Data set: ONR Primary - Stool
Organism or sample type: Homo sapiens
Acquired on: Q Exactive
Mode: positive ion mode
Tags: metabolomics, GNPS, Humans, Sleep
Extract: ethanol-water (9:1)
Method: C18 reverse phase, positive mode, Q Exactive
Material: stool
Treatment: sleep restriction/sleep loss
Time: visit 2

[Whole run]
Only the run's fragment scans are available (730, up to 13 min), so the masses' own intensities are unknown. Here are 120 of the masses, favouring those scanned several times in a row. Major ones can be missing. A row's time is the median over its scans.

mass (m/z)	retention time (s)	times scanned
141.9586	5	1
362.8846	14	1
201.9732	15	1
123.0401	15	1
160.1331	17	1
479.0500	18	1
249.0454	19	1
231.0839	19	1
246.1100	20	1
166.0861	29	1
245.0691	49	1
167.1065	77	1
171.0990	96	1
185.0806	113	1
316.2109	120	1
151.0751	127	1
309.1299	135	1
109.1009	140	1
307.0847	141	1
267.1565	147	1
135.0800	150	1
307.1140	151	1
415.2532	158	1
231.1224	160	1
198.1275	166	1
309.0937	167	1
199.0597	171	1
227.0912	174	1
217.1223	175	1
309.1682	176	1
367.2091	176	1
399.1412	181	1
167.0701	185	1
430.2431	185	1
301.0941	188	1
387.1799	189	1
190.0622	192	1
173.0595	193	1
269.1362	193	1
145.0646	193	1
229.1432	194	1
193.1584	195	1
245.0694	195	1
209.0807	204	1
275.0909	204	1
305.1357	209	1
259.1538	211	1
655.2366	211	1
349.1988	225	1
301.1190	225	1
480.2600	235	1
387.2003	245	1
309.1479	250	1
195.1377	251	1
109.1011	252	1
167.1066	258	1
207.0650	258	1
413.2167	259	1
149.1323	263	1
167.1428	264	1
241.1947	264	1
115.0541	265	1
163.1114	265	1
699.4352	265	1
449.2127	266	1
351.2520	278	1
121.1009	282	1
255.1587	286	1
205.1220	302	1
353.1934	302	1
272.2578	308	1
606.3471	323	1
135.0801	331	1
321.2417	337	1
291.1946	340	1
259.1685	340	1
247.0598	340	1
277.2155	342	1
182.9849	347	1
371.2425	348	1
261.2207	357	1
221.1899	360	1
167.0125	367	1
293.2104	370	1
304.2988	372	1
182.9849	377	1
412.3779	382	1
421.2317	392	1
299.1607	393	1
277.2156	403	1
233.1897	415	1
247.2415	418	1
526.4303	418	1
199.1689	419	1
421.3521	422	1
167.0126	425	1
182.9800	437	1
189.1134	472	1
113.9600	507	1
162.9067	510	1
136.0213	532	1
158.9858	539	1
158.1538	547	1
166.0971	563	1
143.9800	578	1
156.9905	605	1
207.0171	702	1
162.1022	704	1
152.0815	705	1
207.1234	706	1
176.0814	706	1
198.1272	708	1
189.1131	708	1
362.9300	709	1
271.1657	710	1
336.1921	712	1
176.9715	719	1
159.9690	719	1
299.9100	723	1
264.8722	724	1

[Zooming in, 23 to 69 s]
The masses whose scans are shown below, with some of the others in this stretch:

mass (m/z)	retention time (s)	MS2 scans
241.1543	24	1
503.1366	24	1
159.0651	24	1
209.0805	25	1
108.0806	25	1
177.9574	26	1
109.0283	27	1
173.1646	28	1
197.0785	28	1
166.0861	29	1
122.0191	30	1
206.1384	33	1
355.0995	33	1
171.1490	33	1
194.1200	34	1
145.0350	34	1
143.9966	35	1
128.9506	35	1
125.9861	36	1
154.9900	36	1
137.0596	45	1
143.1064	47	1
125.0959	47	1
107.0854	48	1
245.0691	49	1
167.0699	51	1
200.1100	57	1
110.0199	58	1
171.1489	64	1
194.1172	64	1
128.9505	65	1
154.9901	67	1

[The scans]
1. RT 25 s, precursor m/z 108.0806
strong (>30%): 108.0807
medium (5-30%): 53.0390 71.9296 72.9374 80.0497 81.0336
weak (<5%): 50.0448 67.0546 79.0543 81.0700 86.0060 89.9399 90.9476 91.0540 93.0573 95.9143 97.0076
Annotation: Composition C7H10N+; not identified further.

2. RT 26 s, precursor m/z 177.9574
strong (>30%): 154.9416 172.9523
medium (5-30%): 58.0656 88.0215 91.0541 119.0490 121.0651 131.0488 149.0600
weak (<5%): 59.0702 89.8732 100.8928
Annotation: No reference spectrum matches. No confident formula.

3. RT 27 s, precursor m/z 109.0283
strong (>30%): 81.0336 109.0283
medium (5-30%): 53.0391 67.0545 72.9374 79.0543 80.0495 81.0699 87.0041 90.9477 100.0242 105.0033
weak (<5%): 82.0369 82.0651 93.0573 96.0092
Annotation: Composition C6H5O2+; not identified further. A better scan would help confirm this. Estimated probability 0.98.
Possible structures (probability): 1,4-benzoquinone, O=C1C=CC(=O)C=C1 as [M+H]+: 24%; 5-Hydroxymethyl-2-furancarboxaldehyde, O=Cc1ccc(CO)o1 as [M+H-H2O]+: 9%; 1,2-Benzoquinone, O=C1C=CC=CC1=O as [M+H]+: 5%; something else: 62%

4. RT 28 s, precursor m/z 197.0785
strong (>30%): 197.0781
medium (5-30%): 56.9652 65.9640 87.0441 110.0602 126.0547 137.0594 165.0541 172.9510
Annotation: Ion formula probably C8H14NaO4+. Another ion of the same compound would help confirm this.

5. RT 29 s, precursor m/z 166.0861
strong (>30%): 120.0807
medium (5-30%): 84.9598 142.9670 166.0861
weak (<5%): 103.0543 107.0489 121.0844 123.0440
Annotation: Likely Phenylalanine, NC(Cc1ccccc1)C(=O)O (C9H11NO2, [M+H]+). Estimated probability 0.90. Class: Carboxylic acids and derivatives.
Possible structures for C9H11NO2 [M+H]+ (probability): Phenylalanine, NC(Cc1ccccc1)C(=O)O: 90%; something else: 10%

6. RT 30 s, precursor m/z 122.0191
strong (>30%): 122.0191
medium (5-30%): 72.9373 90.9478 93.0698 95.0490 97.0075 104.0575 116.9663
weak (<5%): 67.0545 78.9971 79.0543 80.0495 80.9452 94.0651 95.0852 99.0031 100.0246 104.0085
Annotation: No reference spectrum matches. No confident formula.

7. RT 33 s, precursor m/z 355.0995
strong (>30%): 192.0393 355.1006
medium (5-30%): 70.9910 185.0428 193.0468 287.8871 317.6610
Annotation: Tentatively Leonuriside A, COc1cc(O)cc(OC)c1OC1OC(CO)C(O)C(O)C1O or a related isomer (C14H20O9, [M+Na]+). Estimated probability 0.51.
Possible structures for C14H20O9 [M+Na]+ (probability): Leonuriside A, COc1cc(O)cc(OC)c1OC1OC(CO)C(O)C(O)C1O: 16%; Koaburaside, COc1cc(OC2OC(CO)C(O)C(O)C2O)cc(OC)c1O: 10%; something else: 74%

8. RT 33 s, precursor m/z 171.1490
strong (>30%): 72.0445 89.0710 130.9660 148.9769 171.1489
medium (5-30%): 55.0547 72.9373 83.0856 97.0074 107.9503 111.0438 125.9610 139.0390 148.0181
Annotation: Ion formula probably C9H19N2O+.

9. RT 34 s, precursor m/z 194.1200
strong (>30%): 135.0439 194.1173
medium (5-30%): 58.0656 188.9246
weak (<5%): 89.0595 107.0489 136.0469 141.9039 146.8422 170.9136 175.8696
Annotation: C11H16NO2+; most likely C11H15NO2 as [M+H]+. No structure assigned. Estimated probability 0.90.
Possible structures for C11H15NO2 [M+H]+ (probability): Butyl 4-aminobenzoate, CCCCOC(=O)c1ccc(N)cc1: 30%; pentyl pyridine-4-carboxylate, CCCCCOC(=O)c1ccncc1: 7%; something else: 63%

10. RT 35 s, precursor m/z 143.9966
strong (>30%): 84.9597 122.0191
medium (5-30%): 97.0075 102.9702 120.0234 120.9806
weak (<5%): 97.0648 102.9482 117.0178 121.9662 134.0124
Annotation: Likely inorganic or metal-containing ion. A better scan would help confirm this. Estimated probability 0.78.

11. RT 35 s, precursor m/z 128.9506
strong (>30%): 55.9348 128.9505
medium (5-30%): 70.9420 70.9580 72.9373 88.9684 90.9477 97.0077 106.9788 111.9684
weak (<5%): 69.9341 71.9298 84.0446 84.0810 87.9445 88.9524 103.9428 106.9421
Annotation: Likely inorganic or metal-containing ion. Estimated probability 0.80.

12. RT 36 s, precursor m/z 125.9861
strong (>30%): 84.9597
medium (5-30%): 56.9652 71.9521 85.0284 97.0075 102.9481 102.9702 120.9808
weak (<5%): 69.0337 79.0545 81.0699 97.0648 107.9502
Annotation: Probably not a sample metabolite as such: calcium adduct ion, CaC3H4NO2+. Estimated probability 0.65.

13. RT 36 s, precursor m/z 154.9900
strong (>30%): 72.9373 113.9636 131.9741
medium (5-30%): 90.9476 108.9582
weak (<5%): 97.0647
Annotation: Likely inorganic or metal-containing ion. Estimated probability 0.80.

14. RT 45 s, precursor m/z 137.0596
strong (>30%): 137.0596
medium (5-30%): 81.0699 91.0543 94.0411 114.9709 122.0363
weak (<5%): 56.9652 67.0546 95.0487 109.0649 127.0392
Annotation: Composition C8H9O2+; not identified further. Estimated probability 1.00.

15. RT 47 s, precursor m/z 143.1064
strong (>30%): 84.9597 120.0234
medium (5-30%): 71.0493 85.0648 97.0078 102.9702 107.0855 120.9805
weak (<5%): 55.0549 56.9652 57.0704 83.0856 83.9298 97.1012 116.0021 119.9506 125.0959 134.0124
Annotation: Composition C8H15O2+; not identified further. Much of the strong signal is not assigned to this ion.

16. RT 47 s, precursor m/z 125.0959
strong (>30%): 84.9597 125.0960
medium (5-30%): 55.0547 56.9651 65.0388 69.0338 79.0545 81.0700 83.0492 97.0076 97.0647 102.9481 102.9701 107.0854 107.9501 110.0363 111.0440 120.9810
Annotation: Ion formula probably C8H13O+. Much of the strong signal is not assigned to this ion.

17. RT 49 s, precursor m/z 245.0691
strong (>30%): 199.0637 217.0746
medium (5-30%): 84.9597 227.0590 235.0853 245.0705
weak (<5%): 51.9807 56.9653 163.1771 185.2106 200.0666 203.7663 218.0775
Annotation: Likely metal adduct ion. Estimated probability 0.85.

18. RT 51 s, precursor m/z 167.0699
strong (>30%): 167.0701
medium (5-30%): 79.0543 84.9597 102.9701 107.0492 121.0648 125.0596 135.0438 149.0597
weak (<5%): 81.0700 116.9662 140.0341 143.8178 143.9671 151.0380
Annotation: Composition C9H11O3+; not identified further. Estimated probability 1.00. Class: Phenols.

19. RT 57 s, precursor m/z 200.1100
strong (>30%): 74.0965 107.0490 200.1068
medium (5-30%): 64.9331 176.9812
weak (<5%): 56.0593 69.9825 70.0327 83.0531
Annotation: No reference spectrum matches. Candidate ion formulas, none certain: C10H18NOS+, score 0.44. By mass alone: 74.0965 C4H12N+.

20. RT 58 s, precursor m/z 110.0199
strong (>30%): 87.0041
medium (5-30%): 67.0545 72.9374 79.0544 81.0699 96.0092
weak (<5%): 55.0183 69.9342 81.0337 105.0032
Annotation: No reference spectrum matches. No confident formula.

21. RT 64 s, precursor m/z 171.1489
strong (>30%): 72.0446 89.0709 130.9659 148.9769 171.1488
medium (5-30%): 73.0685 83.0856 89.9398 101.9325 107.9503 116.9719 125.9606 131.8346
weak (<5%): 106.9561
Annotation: Ion formula probably C9H19N2O+.

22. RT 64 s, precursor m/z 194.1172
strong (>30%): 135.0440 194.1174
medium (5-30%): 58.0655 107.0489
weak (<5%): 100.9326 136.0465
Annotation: C11H16NO2+; most likely C11H16NO2 as [M]+. No structure assigned. Estimated probability 0.88.
Possible structures for C11H16NO2 [M]+ (probability): (4-carboxyphenyl)methyl-trimethylazanium, C[N+](C)(C)Cc1ccc(C(=O)O)cc1: 54%; (3-carboxyphenyl)methyl-trimethylazanium, C[N+](C)(C)Cc1cccc(C(=O)O)c1: 6%; something else: 40%

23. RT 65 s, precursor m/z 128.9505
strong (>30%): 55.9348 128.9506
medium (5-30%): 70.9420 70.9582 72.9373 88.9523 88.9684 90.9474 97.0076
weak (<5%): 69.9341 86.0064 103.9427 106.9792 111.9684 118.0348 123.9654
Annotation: Likely inorganic or metal-containing ion. Estimated probability 0.80.

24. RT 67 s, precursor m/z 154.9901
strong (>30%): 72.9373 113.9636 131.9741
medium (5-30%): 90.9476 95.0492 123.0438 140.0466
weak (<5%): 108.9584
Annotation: Likely inorganic or metal-containing ion. Estimated probability 0.80.

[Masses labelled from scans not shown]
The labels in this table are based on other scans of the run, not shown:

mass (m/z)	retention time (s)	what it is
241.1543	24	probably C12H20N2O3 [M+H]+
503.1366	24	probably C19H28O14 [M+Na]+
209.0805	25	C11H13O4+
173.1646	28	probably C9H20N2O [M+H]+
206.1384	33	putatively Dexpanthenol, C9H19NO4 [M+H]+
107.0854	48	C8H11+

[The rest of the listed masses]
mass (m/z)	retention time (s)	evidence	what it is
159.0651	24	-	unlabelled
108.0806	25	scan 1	probably C7H10N+
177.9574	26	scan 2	unlabelled
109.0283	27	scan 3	probably C6H5O2+
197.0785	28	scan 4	tentatively C8H14NaO4+
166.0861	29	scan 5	likely Phenylalanine, C9H11NO2 [M+H]+
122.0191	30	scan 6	unlabelled
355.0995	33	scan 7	tentatively Leonuriside A or an isomer, C14H20O9 [M+Na]+
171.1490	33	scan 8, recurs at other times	tentatively C9H19N2O+ (perhaps background, or a peak's tail)
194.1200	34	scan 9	probably C11H15NO2 [M+H]+
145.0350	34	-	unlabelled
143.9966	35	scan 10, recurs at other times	probably an inorganic or metal-containing ion (perhaps background, or a peak's tail)
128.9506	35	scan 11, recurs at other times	probably an inorganic or metal-containing ion (perhaps background, or a peak's tail)
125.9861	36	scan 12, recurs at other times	probably a calcium adduct ion (perhaps background, or a peak's tail)
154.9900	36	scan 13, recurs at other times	probably an inorganic or metal-containing ion (perhaps background, or a peak's tail)
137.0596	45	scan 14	C8H9O2+
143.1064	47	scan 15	probably C8H15O2+ (the spectrum may be mixed)
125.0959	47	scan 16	tentatively C8H13O+ (the spectrum may be mixed)
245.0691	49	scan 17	probably a metal adduct ion
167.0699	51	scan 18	C9H11O3+
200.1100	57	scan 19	unlabelled
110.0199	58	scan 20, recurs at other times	unlabelled (perhaps background, or a peak's tail)
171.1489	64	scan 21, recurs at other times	tentatively C9H19N2O+ (perhaps background, or a peak's tail)
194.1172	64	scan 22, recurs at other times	probably C11H16NO2 [M]+ (perhaps background, or a peak's tail)
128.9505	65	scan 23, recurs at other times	probably an inorganic or metal-containing ion (perhaps background, or a peak's tail)
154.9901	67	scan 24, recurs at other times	probably an inorganic or metal-containing ion (perhaps background, or a peak's tail)